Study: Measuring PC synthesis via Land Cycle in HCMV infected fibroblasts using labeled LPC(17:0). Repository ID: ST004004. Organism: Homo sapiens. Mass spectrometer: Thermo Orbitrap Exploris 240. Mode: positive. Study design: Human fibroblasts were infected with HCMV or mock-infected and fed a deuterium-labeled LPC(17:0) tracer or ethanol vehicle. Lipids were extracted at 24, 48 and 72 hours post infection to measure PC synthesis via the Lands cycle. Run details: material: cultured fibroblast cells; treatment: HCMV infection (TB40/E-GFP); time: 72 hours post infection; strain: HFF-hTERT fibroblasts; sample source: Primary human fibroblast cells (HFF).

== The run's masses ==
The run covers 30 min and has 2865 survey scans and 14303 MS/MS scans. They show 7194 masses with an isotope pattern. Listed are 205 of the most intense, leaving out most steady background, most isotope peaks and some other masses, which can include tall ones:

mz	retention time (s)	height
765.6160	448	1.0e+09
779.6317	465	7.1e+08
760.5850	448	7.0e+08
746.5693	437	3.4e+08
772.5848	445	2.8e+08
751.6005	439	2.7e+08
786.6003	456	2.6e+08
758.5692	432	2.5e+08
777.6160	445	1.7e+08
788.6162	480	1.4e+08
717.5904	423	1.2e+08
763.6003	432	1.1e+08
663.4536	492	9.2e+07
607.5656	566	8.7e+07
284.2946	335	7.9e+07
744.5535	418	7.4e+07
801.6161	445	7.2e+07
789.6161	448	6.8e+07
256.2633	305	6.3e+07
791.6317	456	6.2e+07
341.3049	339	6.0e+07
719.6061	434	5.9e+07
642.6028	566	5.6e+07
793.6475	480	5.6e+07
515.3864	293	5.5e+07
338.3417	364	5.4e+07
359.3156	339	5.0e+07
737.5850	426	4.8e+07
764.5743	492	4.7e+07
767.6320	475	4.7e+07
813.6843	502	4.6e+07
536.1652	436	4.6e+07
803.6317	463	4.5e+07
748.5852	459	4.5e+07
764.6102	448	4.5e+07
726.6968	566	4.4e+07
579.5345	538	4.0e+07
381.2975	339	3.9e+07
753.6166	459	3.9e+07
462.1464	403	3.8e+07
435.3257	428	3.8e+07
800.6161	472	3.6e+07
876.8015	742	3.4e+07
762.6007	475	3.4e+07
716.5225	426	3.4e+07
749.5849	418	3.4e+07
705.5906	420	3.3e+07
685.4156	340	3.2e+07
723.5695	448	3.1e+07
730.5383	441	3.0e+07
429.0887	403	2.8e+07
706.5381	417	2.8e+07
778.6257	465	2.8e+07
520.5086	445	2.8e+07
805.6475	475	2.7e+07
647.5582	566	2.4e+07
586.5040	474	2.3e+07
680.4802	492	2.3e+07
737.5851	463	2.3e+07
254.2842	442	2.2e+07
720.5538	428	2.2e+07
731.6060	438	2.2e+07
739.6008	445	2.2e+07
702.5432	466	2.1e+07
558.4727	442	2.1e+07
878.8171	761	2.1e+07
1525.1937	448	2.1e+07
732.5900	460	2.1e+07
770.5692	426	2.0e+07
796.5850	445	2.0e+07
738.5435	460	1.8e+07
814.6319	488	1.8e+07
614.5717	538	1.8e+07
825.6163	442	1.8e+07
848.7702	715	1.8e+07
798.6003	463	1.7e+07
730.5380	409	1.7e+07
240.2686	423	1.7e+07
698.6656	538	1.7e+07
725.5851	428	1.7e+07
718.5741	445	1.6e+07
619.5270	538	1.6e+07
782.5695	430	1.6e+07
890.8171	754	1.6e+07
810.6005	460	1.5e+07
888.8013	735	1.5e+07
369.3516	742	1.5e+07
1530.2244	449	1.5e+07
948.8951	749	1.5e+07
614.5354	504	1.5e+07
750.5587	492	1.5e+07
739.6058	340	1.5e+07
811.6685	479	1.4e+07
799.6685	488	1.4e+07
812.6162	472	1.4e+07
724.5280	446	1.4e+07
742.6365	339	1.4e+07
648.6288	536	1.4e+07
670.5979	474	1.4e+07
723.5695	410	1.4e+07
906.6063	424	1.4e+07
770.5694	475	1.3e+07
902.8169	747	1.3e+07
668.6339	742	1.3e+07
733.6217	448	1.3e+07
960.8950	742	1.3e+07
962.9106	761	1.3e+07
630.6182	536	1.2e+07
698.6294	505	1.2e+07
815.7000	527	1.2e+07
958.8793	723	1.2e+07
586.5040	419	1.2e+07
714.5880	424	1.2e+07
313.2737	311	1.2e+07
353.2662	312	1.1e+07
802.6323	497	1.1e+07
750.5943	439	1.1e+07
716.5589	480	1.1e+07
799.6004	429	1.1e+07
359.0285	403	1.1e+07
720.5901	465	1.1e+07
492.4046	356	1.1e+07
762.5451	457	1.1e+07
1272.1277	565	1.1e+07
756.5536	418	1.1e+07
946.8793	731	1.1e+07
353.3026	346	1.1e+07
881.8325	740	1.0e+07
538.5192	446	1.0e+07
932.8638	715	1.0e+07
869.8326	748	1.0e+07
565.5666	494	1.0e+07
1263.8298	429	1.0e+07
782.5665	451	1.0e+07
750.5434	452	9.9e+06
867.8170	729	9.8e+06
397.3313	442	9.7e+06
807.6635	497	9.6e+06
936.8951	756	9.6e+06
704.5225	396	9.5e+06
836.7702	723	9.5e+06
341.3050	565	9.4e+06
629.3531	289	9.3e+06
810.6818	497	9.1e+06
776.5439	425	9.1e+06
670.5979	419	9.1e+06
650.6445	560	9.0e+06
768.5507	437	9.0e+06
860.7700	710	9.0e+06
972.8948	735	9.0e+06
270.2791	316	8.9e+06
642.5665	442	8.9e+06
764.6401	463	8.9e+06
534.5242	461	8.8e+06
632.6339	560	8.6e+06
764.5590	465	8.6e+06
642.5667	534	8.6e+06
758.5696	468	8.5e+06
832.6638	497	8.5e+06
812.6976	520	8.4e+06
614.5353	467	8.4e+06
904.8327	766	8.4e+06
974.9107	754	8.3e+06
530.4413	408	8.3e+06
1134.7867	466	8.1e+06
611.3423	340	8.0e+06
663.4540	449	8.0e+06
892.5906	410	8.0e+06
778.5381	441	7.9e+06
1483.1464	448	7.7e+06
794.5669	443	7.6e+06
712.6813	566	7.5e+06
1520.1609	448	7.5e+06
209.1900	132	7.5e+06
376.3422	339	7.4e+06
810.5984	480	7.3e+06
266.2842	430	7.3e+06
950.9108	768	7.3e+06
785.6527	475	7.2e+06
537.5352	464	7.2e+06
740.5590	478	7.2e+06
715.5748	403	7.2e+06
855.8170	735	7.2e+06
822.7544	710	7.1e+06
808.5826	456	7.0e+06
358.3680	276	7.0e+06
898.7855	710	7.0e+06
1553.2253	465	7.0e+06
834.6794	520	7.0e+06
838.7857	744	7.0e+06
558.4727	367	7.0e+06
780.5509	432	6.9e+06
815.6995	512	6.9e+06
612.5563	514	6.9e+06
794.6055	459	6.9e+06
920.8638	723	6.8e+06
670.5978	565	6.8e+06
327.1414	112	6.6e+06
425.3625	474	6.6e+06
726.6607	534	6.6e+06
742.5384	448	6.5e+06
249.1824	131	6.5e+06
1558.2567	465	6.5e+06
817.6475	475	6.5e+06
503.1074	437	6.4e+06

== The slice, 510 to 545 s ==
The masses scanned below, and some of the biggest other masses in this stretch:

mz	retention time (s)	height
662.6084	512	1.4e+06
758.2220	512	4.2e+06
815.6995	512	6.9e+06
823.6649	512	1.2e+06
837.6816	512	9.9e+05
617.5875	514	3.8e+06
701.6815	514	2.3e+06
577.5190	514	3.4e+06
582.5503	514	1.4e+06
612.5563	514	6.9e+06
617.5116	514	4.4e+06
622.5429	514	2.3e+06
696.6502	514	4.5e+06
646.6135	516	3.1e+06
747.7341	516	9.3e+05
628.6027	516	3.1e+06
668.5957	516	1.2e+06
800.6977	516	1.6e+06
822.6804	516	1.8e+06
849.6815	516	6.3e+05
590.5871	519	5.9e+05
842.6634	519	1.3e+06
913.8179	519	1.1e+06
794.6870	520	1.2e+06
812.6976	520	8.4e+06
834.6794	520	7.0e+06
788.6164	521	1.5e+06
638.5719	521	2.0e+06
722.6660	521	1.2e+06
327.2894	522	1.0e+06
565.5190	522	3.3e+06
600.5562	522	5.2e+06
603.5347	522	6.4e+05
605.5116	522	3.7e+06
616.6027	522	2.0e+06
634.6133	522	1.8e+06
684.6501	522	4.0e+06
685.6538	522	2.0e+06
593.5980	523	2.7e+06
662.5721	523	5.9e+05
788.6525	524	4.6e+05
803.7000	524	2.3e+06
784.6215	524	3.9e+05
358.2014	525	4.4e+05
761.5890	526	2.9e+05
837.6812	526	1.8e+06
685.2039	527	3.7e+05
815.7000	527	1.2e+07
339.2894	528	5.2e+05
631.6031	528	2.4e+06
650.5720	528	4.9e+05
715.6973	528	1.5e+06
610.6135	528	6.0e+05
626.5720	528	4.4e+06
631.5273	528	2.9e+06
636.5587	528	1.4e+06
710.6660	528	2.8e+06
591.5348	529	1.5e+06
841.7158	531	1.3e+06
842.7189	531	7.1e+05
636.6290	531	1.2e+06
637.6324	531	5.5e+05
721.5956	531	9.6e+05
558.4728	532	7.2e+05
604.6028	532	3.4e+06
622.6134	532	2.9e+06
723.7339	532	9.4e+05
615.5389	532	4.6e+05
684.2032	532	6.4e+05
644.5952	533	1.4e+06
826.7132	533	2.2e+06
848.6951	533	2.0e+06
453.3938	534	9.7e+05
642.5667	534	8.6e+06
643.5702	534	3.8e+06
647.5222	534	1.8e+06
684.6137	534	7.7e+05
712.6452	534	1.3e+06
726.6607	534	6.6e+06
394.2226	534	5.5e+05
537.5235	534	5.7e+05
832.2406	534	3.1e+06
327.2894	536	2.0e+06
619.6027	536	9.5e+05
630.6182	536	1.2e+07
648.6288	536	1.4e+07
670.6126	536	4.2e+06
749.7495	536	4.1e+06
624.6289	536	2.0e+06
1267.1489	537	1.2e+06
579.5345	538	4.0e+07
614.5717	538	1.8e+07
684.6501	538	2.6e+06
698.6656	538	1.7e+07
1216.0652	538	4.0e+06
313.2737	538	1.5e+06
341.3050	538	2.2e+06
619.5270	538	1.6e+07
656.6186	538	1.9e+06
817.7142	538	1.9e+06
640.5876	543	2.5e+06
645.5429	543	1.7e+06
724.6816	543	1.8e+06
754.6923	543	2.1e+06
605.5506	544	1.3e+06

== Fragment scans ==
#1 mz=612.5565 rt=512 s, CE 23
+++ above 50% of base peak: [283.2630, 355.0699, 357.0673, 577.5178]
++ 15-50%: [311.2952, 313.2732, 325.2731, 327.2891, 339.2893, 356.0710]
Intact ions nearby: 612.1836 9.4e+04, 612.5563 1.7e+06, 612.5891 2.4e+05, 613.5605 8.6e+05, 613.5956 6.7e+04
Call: diacylglycerol; DG 34:1; C37H70O5; [M+NH4]+.
Annotated peaks:
283.2630 C18H35O2+
311.2952 C20H39O2+
313.2732 C19H37O3+
325.2731 C20H37O3+
327.2891 C20H39O3+
339.2893 C21H39O3+
577.5178 C37H69O4+ (H2O + NH3 lost)

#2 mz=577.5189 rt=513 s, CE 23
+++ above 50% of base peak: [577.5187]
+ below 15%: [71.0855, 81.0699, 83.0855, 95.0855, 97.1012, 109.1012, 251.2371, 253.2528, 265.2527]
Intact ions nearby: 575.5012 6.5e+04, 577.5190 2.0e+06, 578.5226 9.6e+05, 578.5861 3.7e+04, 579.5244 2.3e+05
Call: Elutes with scan 1, whose fragments include this mass, so it may be a piece formed before the scan. From this scan alone: Ion formula C37H69O4+; adduct and structure open. (p = 1.00). Likely class: Glycerolipids.
Annotated peaks:
71.0855 C5H11+
81.0699 C6H9+
83.0855 C6H11+
95.0855 C7H11+
97.1012 C7H13+
109.1012 C8H13+
251.2371 C17H31O+
253.2528 C17H33O+
265.2527 C18H33O+
577.5187 C37H69O4+ precursor

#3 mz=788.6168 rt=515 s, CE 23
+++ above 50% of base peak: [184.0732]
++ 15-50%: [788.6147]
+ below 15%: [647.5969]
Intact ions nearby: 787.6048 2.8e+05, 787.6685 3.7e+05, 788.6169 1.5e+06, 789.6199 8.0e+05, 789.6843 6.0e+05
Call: Ion formula C44H87NO8P+; adduct and structure open. (p = 0.92). Likely class: Glycerophospholipids.
Annotated peaks:
184.0732 C5H15NO4P+
647.5969 C42H79O4+ (C2H8NO4P lost)
788.6147 C44H87NO8P+ precursor

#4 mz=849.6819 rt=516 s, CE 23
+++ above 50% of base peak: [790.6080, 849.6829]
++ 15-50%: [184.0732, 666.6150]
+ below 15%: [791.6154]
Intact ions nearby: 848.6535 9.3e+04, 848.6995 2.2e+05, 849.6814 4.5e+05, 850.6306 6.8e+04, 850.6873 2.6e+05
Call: [M+Na]+ of SM 43:2;O2, C48H95N2O6P. (p = 0.98).
Annotated peaks:
666.6150 C43H81NNaO2+ (C5H14NO4P lost)
790.6080 C45H86NNaO6P+ (C3H9N lost)
849.6829 C48H95N2NaO6P+ precursor

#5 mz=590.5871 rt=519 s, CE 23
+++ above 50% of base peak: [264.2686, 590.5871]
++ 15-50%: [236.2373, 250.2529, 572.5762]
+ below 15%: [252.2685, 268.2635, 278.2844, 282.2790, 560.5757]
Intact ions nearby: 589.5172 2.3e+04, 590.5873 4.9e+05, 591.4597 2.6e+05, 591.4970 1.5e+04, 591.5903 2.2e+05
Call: Fragments are those of a ceramide. Mass fits Cer 39:1;O2, C39H77NO3, as [M+H-H2O]+.
Annotated peaks:
236.2373 C16H30N+
250.2529 C17H32N+
252.2685 C17H34N+
264.2686 C18H34N+
268.2635 C17H34NO+
278.2844 C19H36N+
282.2790 C18H36NO+
560.5757 C38H74NO+ (CH2O lost)
572.5762 C39H74NO+ (H2O lost)
590.5871 C39H76NO2+ precursor

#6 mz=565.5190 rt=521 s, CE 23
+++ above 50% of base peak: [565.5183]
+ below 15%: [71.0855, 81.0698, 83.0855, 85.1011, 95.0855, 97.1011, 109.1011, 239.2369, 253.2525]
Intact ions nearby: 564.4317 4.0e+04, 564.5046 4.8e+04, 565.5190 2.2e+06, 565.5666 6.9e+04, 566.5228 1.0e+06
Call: Ion formula C36H69O4+; adduct and structure open. (p = 0.99). Likely class: Glycerolipids.
Annotated peaks:
71.0855 C5H11+
81.0698 C6H9+
83.0855 C6H11+
85.1011 C6H13+
95.0855 C7H11+
97.1011 C7H13+
109.1011 C8H13+
239.2369 C16H31O+
253.2525 C17H33O+
565.5183 C36H69O4+ precursor

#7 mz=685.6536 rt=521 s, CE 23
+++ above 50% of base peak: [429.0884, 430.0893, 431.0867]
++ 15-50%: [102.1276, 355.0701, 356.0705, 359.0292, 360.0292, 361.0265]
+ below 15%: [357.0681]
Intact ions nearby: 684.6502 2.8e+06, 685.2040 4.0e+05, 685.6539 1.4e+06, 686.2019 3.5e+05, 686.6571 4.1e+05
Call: Likely siloxane background ion. (p = 0.95)

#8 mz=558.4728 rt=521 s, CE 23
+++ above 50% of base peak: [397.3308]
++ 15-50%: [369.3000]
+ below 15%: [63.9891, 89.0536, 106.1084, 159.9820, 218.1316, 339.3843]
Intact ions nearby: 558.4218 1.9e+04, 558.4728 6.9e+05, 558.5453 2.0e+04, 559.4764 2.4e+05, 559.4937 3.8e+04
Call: Best ion formula, uncertain: C32H64NO6+.
Annotated peaks:
369.3000 C22H41O4+ (C10H23NO2 lost)
397.3308 C24H45O4+ (C8H19NO2 lost)

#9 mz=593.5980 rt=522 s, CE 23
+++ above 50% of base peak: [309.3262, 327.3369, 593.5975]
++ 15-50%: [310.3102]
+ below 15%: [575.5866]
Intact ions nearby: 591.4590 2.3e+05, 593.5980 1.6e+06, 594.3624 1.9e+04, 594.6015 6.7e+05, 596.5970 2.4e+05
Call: Ion formula C38H77N2O2+; adduct and structure open. (p = 1.00). Likely class: Fatty Acyls.
Annotated peaks:
309.3262 C20H41N2+
310.3102 C20H40NO+
327.3369 C20H43N2O+
575.5866 C38H75N2O+ (H2O lost)
593.5975 C38H77N2O2+ precursor

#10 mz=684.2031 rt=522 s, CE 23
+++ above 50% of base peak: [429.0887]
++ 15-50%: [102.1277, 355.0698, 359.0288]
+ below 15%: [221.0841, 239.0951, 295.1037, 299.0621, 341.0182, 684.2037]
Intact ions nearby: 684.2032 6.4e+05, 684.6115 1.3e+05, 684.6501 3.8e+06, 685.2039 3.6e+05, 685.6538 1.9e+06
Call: Likely siloxane background ion. (p = 0.95) The spectrum may be mixed.

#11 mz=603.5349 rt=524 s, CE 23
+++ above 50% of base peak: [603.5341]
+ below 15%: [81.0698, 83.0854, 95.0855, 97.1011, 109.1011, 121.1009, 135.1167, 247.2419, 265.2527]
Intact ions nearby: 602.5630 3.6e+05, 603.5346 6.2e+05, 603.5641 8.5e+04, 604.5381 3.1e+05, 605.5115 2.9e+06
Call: Likely formula C39H72O5 ([M+H-H2O]+, ion C39H71O4+). (p = 0.99). Likely class: Glycerolipids.
Annotated peaks:
81.0698 C6H9+
83.0854 C6H11+
95.0855 C7H11+
97.1011 C7H13+
109.1011 C8H13+
121.1009 C9H13+
135.1167 C10H15+
247.2419 C18H31+
265.2527 C18H33O+
603.5341 C39H71O4+ precursor

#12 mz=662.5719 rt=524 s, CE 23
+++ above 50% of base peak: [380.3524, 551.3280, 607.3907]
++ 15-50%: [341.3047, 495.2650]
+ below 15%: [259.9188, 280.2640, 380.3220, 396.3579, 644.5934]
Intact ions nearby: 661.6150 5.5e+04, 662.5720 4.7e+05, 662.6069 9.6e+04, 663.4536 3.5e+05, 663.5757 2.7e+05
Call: Ion formula C41H76NO5+; adduct and structure open. Much of the strong signal is not assigned to this ion.

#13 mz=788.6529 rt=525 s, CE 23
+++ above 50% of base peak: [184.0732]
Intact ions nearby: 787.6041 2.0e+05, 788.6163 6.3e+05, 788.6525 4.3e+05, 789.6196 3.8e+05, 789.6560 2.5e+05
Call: Probably PC O-37:1, C45H90NO7P, as [M+H]+. (p = 0.72) The spectrum may be mixed.
Annotated peaks:
184.0732 C5H15NO4P+

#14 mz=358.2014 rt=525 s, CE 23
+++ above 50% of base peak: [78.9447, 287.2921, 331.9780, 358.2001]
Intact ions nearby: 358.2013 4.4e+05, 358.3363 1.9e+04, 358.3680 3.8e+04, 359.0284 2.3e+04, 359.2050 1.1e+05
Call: Best ion formula, uncertain: C21H28NO4+. A better scan would help confirm this.

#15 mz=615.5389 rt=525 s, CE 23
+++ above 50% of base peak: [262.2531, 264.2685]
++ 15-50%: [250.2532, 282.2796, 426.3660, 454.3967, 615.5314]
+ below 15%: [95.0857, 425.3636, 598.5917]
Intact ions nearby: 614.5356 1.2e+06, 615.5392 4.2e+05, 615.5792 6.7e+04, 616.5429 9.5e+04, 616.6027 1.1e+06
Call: Ion formula C36H72NO6+; adduct and structure open. (p = 0.98) Likely class: Glycerolipids. The selected precursor is its M+1 isotope peak.

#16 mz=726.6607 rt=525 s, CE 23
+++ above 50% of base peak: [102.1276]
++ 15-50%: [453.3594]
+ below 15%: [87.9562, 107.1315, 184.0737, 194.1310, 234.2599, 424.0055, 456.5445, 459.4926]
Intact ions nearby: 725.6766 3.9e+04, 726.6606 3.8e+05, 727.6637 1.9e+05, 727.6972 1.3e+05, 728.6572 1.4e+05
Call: Best ion formula, uncertain: C44H88NO6+. (p = 0.69).
Annotated peaks:
102.1276 C6H16N+
459.4926 C33H63+

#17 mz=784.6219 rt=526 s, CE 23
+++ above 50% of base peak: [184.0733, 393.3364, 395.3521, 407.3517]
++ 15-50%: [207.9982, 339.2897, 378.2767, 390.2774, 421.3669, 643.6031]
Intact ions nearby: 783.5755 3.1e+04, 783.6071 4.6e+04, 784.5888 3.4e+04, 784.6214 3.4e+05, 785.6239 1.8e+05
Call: Ion formula C45H87NO7P+; adduct and structure open. (p = 1.00). Likely class: Glycerophospholipids.
Annotated peaks:
184.0733 C5H15NO4P+
339.2897 C21H39O3+
378.2767 C19H41NO4P+
390.2774 C20H41NO4P+
393.3364 C25H45O3+
395.3521 C25H47O3+
407.3517 C26H47O3+
421.3669 C27H49O3+
643.6031 C43H79O3+ (C2H8NO4P lost)

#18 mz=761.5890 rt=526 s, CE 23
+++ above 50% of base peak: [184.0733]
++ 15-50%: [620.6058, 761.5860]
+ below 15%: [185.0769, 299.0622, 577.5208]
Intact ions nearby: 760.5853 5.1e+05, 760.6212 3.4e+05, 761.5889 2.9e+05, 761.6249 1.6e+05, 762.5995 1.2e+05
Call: Probably PC 34:1, C42H82NO8P, as [M+H]+. The selected precursor is its M+1 isotope peak. (p = 0.87) The spectrum may be mixed.

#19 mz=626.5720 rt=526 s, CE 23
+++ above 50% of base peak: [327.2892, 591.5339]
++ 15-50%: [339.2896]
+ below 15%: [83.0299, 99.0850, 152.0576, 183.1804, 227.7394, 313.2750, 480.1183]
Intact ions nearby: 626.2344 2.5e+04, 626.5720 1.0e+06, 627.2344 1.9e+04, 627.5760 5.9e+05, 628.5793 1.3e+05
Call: Fragments are those of a diacylglycerol. Mass fits DG 17:0_18:1, C38H72O5, as [M+NH4]+.
Annotated peaks:
327.2892 C20H39O3+
339.2896 C21H39O3+
591.5339 C38H71O4+ (H2O + NH3 lost)

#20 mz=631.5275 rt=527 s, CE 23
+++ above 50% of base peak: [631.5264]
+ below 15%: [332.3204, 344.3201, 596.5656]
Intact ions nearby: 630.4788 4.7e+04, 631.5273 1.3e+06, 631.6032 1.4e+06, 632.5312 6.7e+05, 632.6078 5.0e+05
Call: Appears at about the same time as scan 19, and together they fit one molecule, C38H72O5, as [M+NH4]+ there and [M+Na]+ here. The ion is then C38H72NaO5+.

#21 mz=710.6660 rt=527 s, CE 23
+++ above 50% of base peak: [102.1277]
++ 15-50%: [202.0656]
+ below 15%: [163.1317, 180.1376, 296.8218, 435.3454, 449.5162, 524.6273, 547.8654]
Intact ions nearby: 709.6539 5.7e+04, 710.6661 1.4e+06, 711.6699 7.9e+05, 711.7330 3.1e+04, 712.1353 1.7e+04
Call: Best ion formula, uncertain: C44H88NO5+. (p = 0.50).
Annotated peaks:
102.1277 C6H16N+
180.1376 C11H18NO+

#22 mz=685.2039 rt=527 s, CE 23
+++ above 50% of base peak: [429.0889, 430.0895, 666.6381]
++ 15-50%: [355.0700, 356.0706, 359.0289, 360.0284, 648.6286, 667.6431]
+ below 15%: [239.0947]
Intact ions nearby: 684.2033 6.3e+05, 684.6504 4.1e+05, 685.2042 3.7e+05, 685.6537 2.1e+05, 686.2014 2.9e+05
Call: Likely siloxane background ion. (p = 0.95) The spectrum may be mixed.

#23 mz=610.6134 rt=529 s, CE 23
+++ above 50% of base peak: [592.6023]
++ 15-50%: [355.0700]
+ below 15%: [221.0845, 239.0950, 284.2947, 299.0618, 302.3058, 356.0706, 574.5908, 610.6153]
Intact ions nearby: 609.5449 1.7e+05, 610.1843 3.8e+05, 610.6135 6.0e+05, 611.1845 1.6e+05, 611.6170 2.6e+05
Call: A weak lead: Cer 39:0;O2, C39H79NO3, [M+H]+. (p = 0.52) The spectrum may be mixed.
Annotated peaks:
284.2947 C18H38NO+
302.3058 C18H40NO2+
592.6023 C39H78NO2+ (H2O lost)
610.6153 C39H80NO3+ precursor

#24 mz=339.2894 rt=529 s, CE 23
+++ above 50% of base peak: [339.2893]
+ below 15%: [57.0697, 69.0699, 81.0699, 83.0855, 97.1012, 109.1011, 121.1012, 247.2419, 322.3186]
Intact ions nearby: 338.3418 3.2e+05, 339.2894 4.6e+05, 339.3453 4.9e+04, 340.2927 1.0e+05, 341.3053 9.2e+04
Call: Ion formula C21H39O3+; adduct and structure open. (p = 1.00). Likely class: Glycerolipids.
Annotated peaks:
57.0697 C4H9+
69.0699 C5H9+
81.0699 C6H9+
83.0855 C6H11+
97.1012 C7H13+
109.1011 C8H13+
121.1012 C9H13+
247.2419 C18H31+ (C3H8O3 lost)
339.2893 C21H39O3+ precursor

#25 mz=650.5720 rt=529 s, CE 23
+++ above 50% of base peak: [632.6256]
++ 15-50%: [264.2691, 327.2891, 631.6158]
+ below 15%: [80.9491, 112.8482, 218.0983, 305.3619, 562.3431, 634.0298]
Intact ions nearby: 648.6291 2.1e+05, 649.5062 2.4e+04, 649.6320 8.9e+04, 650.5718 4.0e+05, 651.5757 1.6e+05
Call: Best ion formula, uncertain: C40H76NO5+. Much of the strong signal is not assigned to this ion.

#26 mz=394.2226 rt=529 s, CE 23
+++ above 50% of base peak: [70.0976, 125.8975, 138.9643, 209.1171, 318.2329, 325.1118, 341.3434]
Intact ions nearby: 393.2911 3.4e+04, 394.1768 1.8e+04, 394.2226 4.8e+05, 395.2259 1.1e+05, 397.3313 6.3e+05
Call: Best ion formula, uncertain: C21H32NO6+. This ion alone may not settle the call.

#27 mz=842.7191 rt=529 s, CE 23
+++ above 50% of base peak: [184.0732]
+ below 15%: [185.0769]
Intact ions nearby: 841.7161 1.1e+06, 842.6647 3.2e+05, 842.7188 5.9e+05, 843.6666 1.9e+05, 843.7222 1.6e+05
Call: [M+H]+ of SM 44:2;O2, C49H97N2O6P. The selected precursor is its M+1 isotope peak. (p = 0.93)

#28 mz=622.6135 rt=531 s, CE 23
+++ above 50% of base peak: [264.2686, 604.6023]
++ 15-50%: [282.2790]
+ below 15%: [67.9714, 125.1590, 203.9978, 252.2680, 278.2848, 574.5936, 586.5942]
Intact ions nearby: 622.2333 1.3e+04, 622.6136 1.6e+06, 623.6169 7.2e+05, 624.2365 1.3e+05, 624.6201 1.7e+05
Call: ceramide; Cer 18:1;O2/22:0; C40H79NO3; [M+H]+. Double-bond positions are not determined.
Annotated peaks:
252.2680 C17H34N+
264.2686 C18H34N+
278.2848 C19H36N+
282.2790 C18H36NO+
574.5936 C39H76NO+ (CH4O2 lost)
604.6023 C40H78NO2+ (H2O lost)

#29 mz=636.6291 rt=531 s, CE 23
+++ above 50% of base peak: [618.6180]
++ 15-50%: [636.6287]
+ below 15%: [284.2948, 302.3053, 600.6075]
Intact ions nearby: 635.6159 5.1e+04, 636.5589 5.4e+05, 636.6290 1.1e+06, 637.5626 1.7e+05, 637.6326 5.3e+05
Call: A weak lead: Cer 41:1;O2, C41H81NO3, [M+H]+. (p = 0.54).
Annotated peaks:
284.2948 C18H38NO+
302.3053 C18H40NO2+
600.6075 C41H78NO+ (2 H2O lost)
618.6180 C41H80NO2+ (H2O lost)
636.6287 C41H82NO3+ precursor

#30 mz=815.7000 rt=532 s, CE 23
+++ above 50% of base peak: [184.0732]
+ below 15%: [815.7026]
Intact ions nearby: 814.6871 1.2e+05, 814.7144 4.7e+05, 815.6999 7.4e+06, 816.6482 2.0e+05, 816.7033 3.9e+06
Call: Likely formula C47H95N2O6P ([M+H]+, ion C47H96N2O6P+). (p = 0.91). Likely class: Sphingolipids.
Annotated peaks:
184.0732 C5H15NO4P+
815.7026 C47H96N2O6P+ precursor

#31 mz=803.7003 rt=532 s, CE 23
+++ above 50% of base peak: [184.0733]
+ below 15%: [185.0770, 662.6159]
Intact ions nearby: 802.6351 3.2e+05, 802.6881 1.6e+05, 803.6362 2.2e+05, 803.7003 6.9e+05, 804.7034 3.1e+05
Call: SM 41:0;O2, C46H95N2O6P, [M+H]+; sphingomyelin by its class-specific fragments.
Annotated peaks:
184.0733 C5H15NO4P+

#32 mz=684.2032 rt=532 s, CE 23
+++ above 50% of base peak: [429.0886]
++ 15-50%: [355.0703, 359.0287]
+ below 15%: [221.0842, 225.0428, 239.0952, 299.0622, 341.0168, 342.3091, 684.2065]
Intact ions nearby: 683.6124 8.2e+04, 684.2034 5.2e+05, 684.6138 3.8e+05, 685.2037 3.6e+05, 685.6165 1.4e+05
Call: Likely siloxane background ion. (p = 0.95)

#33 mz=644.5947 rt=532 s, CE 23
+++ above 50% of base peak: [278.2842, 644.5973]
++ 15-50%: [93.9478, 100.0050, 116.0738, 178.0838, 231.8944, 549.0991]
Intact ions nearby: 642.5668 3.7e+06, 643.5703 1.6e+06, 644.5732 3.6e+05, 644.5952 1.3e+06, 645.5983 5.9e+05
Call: Elutes with scan 28, and the two masses fit one molecule, C40H79NO3, as [M+H]+ there and [M+Na]+ here. That would make the ion C40H79NNaO3+.

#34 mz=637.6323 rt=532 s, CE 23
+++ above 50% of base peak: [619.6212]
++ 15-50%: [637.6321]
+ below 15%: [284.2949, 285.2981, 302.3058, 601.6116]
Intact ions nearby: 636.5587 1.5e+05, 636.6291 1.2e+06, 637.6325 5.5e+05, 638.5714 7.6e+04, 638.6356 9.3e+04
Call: Best ion formula, uncertain: C41H82NO3+. The selected precursor is its M+1 isotope peak.

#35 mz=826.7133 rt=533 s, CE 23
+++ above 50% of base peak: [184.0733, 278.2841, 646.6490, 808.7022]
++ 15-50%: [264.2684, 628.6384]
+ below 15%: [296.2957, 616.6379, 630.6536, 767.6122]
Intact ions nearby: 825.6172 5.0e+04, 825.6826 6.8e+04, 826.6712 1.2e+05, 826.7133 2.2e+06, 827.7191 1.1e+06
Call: Precursor loses H2O to 808.7022, C6H12O6 to 646.6490.

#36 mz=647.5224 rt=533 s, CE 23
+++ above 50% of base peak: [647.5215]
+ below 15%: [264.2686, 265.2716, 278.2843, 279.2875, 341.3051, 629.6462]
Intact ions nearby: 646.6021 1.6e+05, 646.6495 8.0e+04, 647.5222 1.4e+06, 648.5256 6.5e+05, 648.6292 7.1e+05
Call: Ion formula C38H72NaO6+; adduct and structure open. This ion alone may not settle the call.

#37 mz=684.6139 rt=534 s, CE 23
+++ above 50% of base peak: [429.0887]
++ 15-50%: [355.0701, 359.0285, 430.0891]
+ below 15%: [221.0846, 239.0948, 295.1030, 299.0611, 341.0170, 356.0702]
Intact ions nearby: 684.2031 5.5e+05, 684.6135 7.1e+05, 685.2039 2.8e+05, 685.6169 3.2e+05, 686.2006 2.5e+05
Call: Likely siloxane background ion. (p = 0.95) The spectrum may be mixed.

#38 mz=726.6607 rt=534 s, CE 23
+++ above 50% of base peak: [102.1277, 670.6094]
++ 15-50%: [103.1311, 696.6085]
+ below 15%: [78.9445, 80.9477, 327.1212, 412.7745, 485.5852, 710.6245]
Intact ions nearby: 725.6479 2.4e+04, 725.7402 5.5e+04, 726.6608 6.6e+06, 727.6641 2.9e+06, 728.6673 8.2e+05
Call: Best ion formula, uncertain: C44H88NO6+. (p = 0.86)

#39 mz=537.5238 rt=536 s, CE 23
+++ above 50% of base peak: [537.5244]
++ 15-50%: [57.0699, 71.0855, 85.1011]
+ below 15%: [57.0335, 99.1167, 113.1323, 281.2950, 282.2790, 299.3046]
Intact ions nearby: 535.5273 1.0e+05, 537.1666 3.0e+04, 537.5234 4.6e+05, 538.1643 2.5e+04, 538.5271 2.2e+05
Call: Best ion formula, uncertain: C35H69O3+. (p = 0.60).
Annotated peaks:
57.0335 C3H5O+
57.0699 C4H9+
71.0855 C5H11+
85.1011 C6H13+
99.1167 C7H15+
113.1323 C8H17+
537.5244 C35H69O3+ precursor

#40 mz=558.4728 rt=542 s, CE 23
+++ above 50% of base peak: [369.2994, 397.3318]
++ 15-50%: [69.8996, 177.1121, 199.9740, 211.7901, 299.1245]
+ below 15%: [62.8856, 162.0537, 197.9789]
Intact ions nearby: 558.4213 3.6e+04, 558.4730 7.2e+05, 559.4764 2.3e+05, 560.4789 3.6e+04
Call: Best ion formula, uncertain: C32H64NO6+.
Annotated peaks:
369.2994 C22H41O4+ (C10H23NO2 lost)
397.3318 C24H45O4+ (C8H19NO2 lost)

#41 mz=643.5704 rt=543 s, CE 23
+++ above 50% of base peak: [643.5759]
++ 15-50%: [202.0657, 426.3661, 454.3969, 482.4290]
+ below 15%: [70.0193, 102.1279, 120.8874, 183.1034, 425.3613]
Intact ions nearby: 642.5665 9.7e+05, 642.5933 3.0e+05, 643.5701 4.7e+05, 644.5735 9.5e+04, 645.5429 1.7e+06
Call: Ion formula C38H76NO6+; adduct and structure open. The selected precursor is its M+1 isotope peak.

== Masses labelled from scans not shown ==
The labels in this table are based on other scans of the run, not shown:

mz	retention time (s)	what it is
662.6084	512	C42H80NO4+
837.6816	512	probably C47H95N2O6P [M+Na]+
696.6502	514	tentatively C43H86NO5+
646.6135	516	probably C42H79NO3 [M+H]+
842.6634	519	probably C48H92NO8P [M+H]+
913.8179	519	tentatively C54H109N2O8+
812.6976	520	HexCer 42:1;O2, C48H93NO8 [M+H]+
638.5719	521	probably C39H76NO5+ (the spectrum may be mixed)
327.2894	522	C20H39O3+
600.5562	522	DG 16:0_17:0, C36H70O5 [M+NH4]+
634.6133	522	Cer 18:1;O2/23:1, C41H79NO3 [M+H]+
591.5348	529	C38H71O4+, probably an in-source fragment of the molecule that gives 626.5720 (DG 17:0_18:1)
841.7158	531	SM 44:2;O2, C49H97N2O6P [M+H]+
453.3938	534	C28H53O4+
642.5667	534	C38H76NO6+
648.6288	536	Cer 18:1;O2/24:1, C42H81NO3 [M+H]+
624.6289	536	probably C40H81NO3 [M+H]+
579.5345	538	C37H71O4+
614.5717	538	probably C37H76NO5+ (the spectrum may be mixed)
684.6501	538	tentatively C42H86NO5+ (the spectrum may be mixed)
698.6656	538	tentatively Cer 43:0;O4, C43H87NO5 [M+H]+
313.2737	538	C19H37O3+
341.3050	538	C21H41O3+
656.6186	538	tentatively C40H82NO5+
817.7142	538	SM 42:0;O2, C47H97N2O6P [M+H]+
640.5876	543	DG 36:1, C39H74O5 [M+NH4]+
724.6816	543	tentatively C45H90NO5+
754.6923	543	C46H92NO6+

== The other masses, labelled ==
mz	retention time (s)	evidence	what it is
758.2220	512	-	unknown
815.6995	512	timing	probably [M+H]+ of the molecule that gives 837.6816 (C47H95N2O6P)
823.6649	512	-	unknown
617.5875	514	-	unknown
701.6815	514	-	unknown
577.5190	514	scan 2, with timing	C37H69O4+, probably an in-source fragment of the molecule that gives 612.5563 (DG 34:1)
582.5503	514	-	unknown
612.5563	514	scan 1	DG 34:1, C37H70O5 [M+NH4]+
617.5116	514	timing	probably [M+Na]+ of the molecule that gives 612.5563 (DG 34:1)
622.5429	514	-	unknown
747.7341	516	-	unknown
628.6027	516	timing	probably [M+H-H2O]+ of the molecule that gives 646.6135 (C42H79NO3)
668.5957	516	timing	probably [M+Na]+ of the molecule that gives 646.6135 (C42H79NO3)
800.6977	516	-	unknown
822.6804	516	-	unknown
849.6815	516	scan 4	SM 43:2;O2, C48H95N2O6P [M+Na]+
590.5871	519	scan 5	Cer 39:1;O2, C39H77NO3 [M+H-H2O]+
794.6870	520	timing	probably [M+H-H2O]+ of the molecule that gives 812.6976 (HexCer 42:1;O2)
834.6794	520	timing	probably [M+Na]+ of the molecule that gives 812.6976 (HexCer 42:1;O2)
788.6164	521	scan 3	C44H87NO8P+
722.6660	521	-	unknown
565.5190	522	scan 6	C36H69O4+
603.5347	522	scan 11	probably C39H72O5 [M+H-H2O]+
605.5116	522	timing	probably [M+Na]+ of the molecule that gives 600.5562 (DG 16:0_17:0)
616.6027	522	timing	probably [M+H-H2O]+ of the molecule that gives 634.6133 (Cer 18:1;O2/23:1)
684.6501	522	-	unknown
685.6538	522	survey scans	probably an isotope peak of 684.6501
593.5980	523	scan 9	C38H77N2O2+
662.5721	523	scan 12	probably C41H76NO5+ (the spectrum may be mixed)
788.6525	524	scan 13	likely PC O-37:1, C45H90NO7P [M+H]+ (the spectrum may be mixed)
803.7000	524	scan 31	SM 41:0;O2, C46H95N2O6P [M+H]+
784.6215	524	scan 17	C45H87NO7P+
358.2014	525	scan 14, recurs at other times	tentatively C21H28NO4+ (perhaps background, or a peak's tail)
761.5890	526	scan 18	perhaps an isotope peak of C42H83NO8P+
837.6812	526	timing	probably [M+Na]+ of the molecule that gives 815.7000 (C47H95N2O6P)
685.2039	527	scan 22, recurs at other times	probably a siloxane background ion (perhaps background, or a peak's tail)
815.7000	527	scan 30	probably C47H95N2O6P [M+H]+
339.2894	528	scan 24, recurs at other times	C21H39O3+ (perhaps background, or a peak's tail)
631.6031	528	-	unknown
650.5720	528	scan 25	tentatively C40H76NO5+ (the spectrum may be mixed)
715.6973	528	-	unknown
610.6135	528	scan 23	tentatively Cer 39:0;O2, C39H79NO3 [M+H]+ (the spectrum may be mixed)
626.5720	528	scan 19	DG 17:0_18:1, C38H72O5 [M+NH4]+
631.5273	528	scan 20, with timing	probably [M+Na]+ of the molecule that gives 626.5720 (DG 17:0_18:1)
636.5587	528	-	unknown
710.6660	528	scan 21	tentatively C44H88NO5+
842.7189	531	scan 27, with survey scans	probably an isotope peak of 841.7158
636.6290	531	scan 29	tentatively Cer 41:1;O2, C41H81NO3 [M+H]+
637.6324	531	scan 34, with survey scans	probably an isotope peak of 636.6290
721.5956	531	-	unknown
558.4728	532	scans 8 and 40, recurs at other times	tentatively C32H64NO6+ (perhaps background, or a peak's tail)
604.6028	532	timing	probably [M+H-H2O]+ of the molecule that gives 622.6134 (Cer 18:1;O2/22:0)
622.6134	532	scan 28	Cer 18:1;O2/22:0, C40H79NO3 [M+H]+
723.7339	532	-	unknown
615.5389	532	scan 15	perhaps an isotope peak of C36H72NO6+
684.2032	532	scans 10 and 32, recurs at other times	probably a siloxane background ion (perhaps background, or a peak's tail)
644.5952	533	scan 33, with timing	probably [M+Na]+ of the molecule that gives 622.6134 (Cer 18:1;O2/22:0)
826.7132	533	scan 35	unknown
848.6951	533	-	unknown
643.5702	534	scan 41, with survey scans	probably an isotope peak of 642.5667
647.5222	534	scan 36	probably C38H72NaO6+
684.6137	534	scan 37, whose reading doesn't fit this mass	unknown
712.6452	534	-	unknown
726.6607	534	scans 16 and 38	tentatively C44H88NO6+
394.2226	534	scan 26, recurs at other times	tentatively C21H32NO6+ (perhaps background, or a peak's tail)
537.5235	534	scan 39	tentatively C35H69O3+
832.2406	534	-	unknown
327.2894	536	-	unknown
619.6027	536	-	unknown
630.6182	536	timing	probably [M+H-H2O]+ of the molecule that gives 648.6288 (Cer 18:1;O2/24:1)
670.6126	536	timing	probably [M+Na]+ of the molecule that gives 648.6288 (Cer 18:1;O2/24:1)
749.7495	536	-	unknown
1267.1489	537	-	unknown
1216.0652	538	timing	probably [2M+Na]+ of the molecule that gives 614.5717 (C37H72O5)
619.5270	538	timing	probably [M+Na]+ of the molecule that gives 614.5717 (C37H72O5)
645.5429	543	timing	probably [M+Na]+ of the molecule that gives 640.5876 (DG 36:1)
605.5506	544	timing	probably [M+H-H2O]+ of the molecule that gives 640.5876 (DG 36:1)

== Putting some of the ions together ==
- At 512 s, 2 masses probably come from one molecule, C47H95N2O6P: 837.6816 [M+Na]+ and 815.6995 [M+H]+.
- At 514 s, 3 masses probably come from one molecule, DG 34:1 (C37H70O5): 612.5563 [M+NH4]+, 617.5116 [M+Na]+ and 577.5190 fragment.
- At 516 s, 3 masses probably come from one molecule, C42H79NO3: 646.6135 [M+H]+, 668.5957 [M+Na]+ and 628.6027 [M+H-H2O]+.
- At 520 s, 3 masses probably come from one molecule, HexCer 42:1;O2 (C48H93NO8): 812.6976 [M+H]+, 834.6794 [M+Na]+ and 794.6870 [M+H-H2O]+.
- At 522 s, 2 masses probably come from one molecule, DG 16:0_17:0 (C36H70O5): 600.5562 [M+NH4]+ and 605.5116 [M+Na]+.
- At 522 s, 2 masses probably come from one molecule, Cer 18:1;O2/23:1 (C41H79NO3): 634.6133 [M+H]+ and 616.6027 [M+H-H2O]+.
- At 527 s, 2 masses probably come from one molecule, C47H95N2O6P: 815.7000 [M+H]+ and 837.6812 [M+Na]+.
- At 528 s, 3 masses probably come from one molecule, DG 17:0_18:1 (C38H72O5): 626.5720 [M+NH4]+, 631.5273 [M+Na]+ and 591.5348 fragment.
- At 532 s, 3 masses probably come from one molecule, Cer 18:1;O2/22:0 (C40H79NO3): 622.6134 [M+H]+, 644.5952 [M+Na]+ and 604.6028 [M+H-H2O]+.
- At 536 s, 3 masses probably come from one molecule, Cer 18:1;O2/24:1 (C42H81NO3): 648.6288 [M+H]+, 670.6126 [M+Na]+ and 630.6182 [M+H-H2O]+.
- At 538 s, 3 masses probably come from one molecule, C37H72O5: 614.5717 [M+NH4]+, 619.5270 [M+Na]+ and 1216.0652 [2M+Na]+.
- At 543 s, 3 masses probably come from one molecule, DG 36:1 (C39H74O5): 640.5876 [M+NH4]+, 645.5429 [M+Na]+ and 605.5506 [M+H-H2O]+.